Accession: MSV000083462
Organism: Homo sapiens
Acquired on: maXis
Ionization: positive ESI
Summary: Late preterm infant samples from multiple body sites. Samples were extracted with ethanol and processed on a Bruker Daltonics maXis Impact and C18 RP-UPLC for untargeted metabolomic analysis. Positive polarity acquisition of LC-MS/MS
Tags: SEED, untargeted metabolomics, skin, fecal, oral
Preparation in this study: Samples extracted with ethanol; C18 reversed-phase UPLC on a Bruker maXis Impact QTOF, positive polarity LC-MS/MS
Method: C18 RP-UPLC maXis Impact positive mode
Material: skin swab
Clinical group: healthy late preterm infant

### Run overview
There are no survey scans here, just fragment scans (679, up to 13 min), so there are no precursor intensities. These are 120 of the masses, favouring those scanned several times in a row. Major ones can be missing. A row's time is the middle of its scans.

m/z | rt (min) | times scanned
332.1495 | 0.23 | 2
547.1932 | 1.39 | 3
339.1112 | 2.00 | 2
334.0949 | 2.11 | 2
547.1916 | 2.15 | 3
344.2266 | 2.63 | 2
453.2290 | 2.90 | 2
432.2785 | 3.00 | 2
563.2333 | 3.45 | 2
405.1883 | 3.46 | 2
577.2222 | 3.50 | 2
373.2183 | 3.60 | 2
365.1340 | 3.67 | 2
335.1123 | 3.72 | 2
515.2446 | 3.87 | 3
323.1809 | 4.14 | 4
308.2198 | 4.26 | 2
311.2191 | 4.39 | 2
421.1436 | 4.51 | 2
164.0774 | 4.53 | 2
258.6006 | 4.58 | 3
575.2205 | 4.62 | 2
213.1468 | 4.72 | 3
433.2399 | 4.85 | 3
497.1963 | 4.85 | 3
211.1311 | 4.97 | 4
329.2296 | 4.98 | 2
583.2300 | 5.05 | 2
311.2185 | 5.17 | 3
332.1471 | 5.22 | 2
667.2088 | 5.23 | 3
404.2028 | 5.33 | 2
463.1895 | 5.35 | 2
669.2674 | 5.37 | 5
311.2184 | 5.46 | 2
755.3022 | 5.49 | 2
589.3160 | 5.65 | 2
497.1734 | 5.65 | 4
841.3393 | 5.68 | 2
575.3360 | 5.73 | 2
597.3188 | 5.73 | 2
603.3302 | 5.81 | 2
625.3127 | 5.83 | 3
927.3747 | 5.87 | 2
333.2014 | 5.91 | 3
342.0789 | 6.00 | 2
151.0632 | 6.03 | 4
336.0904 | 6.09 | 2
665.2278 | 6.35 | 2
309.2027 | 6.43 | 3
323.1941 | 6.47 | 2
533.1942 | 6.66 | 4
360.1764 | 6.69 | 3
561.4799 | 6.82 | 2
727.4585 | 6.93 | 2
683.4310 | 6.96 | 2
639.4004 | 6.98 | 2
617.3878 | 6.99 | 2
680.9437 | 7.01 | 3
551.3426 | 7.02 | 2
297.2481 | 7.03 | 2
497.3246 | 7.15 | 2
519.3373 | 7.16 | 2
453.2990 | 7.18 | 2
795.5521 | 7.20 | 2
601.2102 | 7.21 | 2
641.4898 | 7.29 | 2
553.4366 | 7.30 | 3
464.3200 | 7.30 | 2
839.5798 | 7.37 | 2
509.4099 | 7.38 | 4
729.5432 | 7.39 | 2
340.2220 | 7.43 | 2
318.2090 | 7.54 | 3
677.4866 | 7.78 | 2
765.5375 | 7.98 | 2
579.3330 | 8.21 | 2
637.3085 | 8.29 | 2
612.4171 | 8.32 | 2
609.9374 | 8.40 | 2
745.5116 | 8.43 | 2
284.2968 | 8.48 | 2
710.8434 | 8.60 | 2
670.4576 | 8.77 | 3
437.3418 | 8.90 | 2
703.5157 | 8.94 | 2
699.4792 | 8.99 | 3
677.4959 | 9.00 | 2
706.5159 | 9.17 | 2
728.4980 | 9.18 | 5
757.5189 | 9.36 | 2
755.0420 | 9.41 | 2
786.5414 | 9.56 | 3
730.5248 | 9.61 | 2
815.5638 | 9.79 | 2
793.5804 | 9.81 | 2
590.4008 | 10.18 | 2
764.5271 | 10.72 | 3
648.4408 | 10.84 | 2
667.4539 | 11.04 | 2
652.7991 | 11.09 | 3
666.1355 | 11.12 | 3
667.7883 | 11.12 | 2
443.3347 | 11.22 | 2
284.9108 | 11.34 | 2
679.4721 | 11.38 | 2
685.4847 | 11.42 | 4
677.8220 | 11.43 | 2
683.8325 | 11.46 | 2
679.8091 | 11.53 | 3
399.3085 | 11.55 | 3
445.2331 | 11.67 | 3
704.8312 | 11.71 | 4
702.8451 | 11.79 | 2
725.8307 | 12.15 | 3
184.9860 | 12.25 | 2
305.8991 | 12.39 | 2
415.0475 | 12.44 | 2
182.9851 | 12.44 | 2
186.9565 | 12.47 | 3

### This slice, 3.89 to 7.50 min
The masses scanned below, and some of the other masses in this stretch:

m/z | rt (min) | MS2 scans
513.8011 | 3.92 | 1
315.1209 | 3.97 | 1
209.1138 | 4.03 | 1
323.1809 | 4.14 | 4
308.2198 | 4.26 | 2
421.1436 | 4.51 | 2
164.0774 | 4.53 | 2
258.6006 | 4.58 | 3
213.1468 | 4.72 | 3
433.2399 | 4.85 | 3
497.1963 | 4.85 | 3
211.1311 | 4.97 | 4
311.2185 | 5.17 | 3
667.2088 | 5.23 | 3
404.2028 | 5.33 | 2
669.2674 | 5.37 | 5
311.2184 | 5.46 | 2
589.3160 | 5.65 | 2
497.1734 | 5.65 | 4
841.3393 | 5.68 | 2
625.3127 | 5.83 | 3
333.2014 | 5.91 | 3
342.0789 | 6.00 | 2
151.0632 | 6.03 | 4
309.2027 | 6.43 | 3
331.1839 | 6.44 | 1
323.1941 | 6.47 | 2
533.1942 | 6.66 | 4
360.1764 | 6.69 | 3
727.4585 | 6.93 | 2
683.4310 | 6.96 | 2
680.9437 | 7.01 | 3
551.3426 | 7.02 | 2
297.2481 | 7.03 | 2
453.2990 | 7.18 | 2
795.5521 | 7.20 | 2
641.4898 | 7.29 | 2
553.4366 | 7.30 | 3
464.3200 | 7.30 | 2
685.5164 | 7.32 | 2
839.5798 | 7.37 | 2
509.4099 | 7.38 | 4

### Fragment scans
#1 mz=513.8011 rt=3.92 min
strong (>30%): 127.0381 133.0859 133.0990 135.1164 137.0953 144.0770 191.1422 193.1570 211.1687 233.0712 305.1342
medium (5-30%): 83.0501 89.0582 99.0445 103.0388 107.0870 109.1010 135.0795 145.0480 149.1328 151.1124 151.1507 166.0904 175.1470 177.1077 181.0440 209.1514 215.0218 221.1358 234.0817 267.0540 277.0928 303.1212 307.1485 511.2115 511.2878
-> Small ions: 107.0870 C8H11+, 103.0388 C4H7O3+, 89.0582 C4H9O2+. Possible markers: 89.0582 (polyethylene glycol unit). No formula scored well. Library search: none.

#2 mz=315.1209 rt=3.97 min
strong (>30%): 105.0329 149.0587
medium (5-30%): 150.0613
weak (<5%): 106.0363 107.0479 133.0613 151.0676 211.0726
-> [M+H]+ of C18H18O5, probably Diethylene glycol dibenzoate, O=C(OCCOCCOC(=O)c1ccccc1)c1ccccc1. This scan alone may not settle the call.
Possible structures for C18H18O5 [M+H]+ (probability): Diethylene glycol dibenzoate, O=C(OCCOCCOC(=O)c1ccccc1)c1ccccc1 (80%); not listed (20%)
Peak formulas, by exact mass: 105.0329: C7H5O+ benzoyl; 107.0479: C7H7O+ (*C(=O)c1ccccc1); 149.0587: C9H9O2+ (*CCOC(=O)c1ccccc1)

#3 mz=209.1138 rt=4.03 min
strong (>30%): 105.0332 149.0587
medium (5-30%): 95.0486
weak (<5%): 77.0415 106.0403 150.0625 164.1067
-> No formula scored well. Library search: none.

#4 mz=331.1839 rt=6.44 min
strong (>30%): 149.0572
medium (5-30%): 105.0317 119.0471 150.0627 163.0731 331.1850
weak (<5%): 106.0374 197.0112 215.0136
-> [M+Na]+ of C18H28O4; best candidate, uncertain: 2-(2-heptoxyethoxy)ethyl benzoate, CCCCCCCOCCOCCOC(=O)c1ccccc1.
Possible structures for C18H28O4 [M+Na]+ (probability): 2-(2-heptoxyethoxy)ethyl benzoate, CCCCCCCOCCOCCOC(=O)c1ccccc1 (58%); not listed (42%)
Peak formulas, by exact mass: 105.0317: C5H6NaO+; 119.0471: C6H8NaO+; 149.0572: C7H10NaO2+; 163.0731: C8H12NaO2+; 331.1850: C18H28NaO4+ precursor

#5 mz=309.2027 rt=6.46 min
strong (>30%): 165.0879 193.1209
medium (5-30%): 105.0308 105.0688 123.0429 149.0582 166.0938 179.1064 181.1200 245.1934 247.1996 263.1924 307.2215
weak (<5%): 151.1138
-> Appears at about the same time as scan 4, and together they fit one molecule, C18H28O4, as [M+Na]+ there and [M+H]+ here. That would make the ion C18H29O4+.

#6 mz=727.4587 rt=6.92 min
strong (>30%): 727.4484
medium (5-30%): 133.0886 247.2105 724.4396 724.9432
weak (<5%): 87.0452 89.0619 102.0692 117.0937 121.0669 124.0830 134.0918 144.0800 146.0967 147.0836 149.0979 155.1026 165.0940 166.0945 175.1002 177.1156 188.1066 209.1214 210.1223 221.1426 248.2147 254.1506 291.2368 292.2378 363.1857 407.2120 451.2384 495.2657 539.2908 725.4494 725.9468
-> Best ion formula, uncertain: C37H68NaO12+. This ion alone may not settle the call.

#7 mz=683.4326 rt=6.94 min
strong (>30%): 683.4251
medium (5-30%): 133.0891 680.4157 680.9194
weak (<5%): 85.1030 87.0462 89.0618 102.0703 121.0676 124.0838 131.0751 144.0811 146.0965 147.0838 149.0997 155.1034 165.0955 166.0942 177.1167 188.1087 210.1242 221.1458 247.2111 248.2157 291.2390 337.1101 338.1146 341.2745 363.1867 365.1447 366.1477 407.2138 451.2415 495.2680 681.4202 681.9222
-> Small ions: 89.0618 C4H9O2+, 85.1030 C6H13+. Possible markers: 89.0618 (polyethylene glycol unit). No formula scored well. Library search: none.

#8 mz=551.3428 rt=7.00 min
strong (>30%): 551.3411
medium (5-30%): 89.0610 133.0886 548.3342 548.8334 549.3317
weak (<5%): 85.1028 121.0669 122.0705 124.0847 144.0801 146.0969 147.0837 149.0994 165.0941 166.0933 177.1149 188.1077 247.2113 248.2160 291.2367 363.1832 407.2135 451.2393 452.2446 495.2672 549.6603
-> Small ions: 89.0610 C4H9O2+, 85.1028 C6H13+. Possible markers: 89.0610 (polyethylene glycol unit). No formula scored well. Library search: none.

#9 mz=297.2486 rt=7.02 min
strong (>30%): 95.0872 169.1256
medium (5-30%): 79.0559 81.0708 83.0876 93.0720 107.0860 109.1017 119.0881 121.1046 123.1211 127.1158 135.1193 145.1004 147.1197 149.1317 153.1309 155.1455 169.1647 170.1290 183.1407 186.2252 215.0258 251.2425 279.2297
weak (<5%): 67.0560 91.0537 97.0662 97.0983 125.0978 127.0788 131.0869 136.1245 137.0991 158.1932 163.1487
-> Small ions: 95.0872 C7H11+, 83.0876 C6H11+, 81.0708 C6H9+, 79.0559 C6H7+. No formula scored well. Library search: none.

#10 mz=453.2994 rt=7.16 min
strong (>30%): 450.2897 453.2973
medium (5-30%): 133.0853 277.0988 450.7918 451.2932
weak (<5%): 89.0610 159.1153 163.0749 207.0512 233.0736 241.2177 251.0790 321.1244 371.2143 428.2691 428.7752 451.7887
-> Best ion formula, uncertain: C27H42NaO4+. This ion alone may not settle the call.

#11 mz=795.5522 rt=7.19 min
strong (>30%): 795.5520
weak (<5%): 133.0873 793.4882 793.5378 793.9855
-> Best ion formula, uncertain: C39H80NaO14+. This ion alone may not settle the call.

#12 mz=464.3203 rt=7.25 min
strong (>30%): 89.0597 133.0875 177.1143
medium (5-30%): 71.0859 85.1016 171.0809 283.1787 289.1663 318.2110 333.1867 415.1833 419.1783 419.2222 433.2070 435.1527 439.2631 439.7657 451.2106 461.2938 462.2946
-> Small ions: 89.0597 C4H9O2+, 85.1016 C6H13+, 71.0859 C5H11+. Possible markers: 89.0597 (polyethylene glycol unit). No formula scored well. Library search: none.

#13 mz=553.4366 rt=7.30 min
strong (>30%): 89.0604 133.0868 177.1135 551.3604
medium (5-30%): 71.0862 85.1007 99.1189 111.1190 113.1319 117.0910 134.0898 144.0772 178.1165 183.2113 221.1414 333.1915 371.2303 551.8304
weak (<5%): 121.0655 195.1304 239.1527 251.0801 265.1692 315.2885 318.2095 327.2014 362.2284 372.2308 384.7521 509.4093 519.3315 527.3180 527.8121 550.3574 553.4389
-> C29H61O9+; most likely C29H60O9 as [M+H]+. No structure assigned. Likely class: Organooxygen compounds. This scan alone may not settle the call.
Possible structures for C29H60O9 [M+H]+ (probability): CCCCCCCCCCCCCOCCOCCOCCOCCOCCOCCOCCOCCO (19%); not listed (81%)
Peak formulas, by exact mass: 71.0862: C5H11+; 85.1007: C6H13+; 89.0604: C4H9O2+; 99.1189: C7H15+; 113.1319: C8H17+; 117.0910: C6H13O2+; 133.0868: C6H13O3+; 177.1135: C8H17O4+; 183.2113: C13H27+; 221.1414: C10H21O5+; 327.2014: C14H31O8+; 371.2303: C16H35O9+; 509.4093: C27H57O8+ (loss of C2H4O)

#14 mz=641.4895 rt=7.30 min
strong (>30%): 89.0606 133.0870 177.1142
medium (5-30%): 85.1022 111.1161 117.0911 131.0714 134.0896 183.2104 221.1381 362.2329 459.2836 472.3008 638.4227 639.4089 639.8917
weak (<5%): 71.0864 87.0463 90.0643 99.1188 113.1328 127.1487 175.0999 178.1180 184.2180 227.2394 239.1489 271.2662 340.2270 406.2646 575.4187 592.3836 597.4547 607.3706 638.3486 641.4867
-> C33H69O11+; most likely C33H68O11 as [M+H]+. No structure assigned. Likely class: Organooxygen compounds. This scan alone may not settle the call.
Possible structures for C33H68O11 [M+H]+ (probability): C13-Alcohol-10-ethoxylate, CCCCCCCCCCCCCOCCOCCOCCOCCOCCOCCOCCOCCOCCOCCO (27%); not listed (73%)
Peak formulas, by exact mass: 85.1022: C6H13+; 89.0606: C4H9O2+; 99.1188: C7H15+; 111.1161: C8H15+; 113.1328: C8H17+; 117.0911: C6H13O2+; 127.1487: C9H19+; 131.0714: C6H11O3+; 133.0870: C6H13O3+; 177.1142: C8H17O4+; 183.2104: C13H27+; 221.1381: C10H21O5+; 271.2662: C17H35O2+; 459.2836: C20H43O11+; 641.4867: C33H69O11+ precursor

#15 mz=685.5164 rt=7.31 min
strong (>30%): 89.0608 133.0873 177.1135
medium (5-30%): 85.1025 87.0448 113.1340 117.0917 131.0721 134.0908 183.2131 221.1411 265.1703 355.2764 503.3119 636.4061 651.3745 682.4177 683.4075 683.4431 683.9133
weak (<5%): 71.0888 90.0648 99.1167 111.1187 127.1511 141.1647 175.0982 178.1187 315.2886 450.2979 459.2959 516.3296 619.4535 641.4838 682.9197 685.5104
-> C35H73O12+; most likely C35H72O12 as [M+H]+. No structure assigned.
Possible structures for C35H72O12 [M+H]+ (probability): CCCCCCCCCCCCCOCCOCCOCCOCCOCCOCCOCCOCCOCCOCCOCCO (42%); CC(C)CCCCCCCCCCOCCOCCOCCOCCOCCOCCOCCOCCOCCOCCOCCO (5%); not listed (53%)
Peak formulas, by exact mass: 85.1025: C6H13+; 87.0448: C4H7O2+; 89.0608: C4H9O2+; 111.1187: C8H15+; 113.1340: C8H17+; 117.0917: C6H13O2+; 131.0721: C6H11O3+; 133.0873: C6H13O3+; 141.1647: C10H21+; 177.1135: C8H17O4+; 183.2131: C13H27+; 221.1411: C10H21O5+; 315.2886: C19H39O3+; 503.3119: C22H47O12+; 685.5104: C35H73O12+ precursor

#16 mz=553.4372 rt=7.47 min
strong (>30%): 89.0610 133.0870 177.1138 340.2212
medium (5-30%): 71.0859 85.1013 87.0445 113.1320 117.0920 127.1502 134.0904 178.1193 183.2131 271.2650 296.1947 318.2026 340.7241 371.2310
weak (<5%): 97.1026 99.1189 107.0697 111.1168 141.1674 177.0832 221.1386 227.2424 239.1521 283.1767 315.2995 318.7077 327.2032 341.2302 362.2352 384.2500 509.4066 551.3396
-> C29H61O9+; most likely C29H60O9 as [M+H]+. No structure assigned. This scan alone may not settle the call.
Possible structures for C29H60O9 [M+H]+ (probability): CCCCCCCCCCCCCOCCOCCOCCOCCOCCOCCOCCOCCO (17%); not listed (83%)
Peak formulas, by exact mass: 71.0859: C5H11+; 85.1013: C6H13+; 87.0445: C4H7O2+; 89.0610: C4H9O2+; 113.1320: C8H17+; 117.0920: C6H13O2+; 127.1502: C9H19+; 133.0870: C6H13O3+; 177.1138: C8H17O4+; 183.2131: C13H27+; 221.1386: C10H21O5+; 239.1521: C10H23O6+; 271.2650: C17H35O2+; 371.2310: C16H35O9+

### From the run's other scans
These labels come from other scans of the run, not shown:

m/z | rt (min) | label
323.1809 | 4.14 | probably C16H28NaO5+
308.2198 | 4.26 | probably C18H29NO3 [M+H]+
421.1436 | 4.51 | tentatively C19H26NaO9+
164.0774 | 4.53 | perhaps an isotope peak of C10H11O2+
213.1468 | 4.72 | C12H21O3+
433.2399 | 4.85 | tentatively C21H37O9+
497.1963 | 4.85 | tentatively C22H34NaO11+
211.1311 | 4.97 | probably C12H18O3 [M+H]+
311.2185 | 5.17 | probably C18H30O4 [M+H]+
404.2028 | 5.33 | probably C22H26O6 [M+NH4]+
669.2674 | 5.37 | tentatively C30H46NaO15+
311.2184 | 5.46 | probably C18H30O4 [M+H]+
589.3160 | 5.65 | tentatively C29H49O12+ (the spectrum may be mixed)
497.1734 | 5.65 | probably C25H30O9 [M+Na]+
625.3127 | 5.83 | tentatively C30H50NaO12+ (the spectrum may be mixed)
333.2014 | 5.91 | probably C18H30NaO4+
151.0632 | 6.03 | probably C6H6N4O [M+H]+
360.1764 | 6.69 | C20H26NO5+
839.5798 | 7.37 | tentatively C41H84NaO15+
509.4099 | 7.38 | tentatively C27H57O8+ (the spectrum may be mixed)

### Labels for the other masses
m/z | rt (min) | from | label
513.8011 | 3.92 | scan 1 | no label
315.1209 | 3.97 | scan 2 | likely Diethylene glycol dibenzoate, C18H18O5 [M+H]+, usually a lab contaminant
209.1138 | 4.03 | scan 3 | no label
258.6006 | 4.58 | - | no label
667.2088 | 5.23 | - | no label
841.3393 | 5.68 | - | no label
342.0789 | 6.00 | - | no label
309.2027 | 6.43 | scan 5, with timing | probably [M+H]+ of the molecule that gives 331.1839 (tentatively 2-(2-heptoxyethoxy)ethyl benzoate), usually a lab contaminant
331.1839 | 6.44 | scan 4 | tentatively 2-(2-heptoxyethoxy)ethyl benzoate, C18H28O4 [M+Na]+, usually a lab contaminant
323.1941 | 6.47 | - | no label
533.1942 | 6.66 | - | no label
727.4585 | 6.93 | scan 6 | tentatively C37H68NaO12+, in a PEG-type series, so probably a contaminant
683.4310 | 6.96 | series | probably an ethoxylated polymer, in a series 44.026 Da apart in neutral mass
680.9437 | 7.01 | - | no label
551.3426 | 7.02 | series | probably an ethoxylated polymer, in a series 44.026 Da apart in neutral mass
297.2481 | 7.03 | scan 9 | no label
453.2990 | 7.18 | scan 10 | tentatively C27H42NaO4+, in a PEG-type series, so probably a contaminant
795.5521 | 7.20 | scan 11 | tentatively C39H80NaO14+
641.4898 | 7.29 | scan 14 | probably C33H68O11 [M+H]+
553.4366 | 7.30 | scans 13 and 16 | probably C29H60O9 [M+H]+
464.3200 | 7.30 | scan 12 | no label
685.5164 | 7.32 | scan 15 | probably C35H72O12 [M+H]+

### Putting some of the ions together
- At 6.44 min, 2 masses probably come from one molecule, tentatively 2-(2-heptoxyethoxy)ethyl benzoate (C18H28O4), usually a lab contaminant: 331.1839 [M+Na]+ and 309.2027 [M+H]+.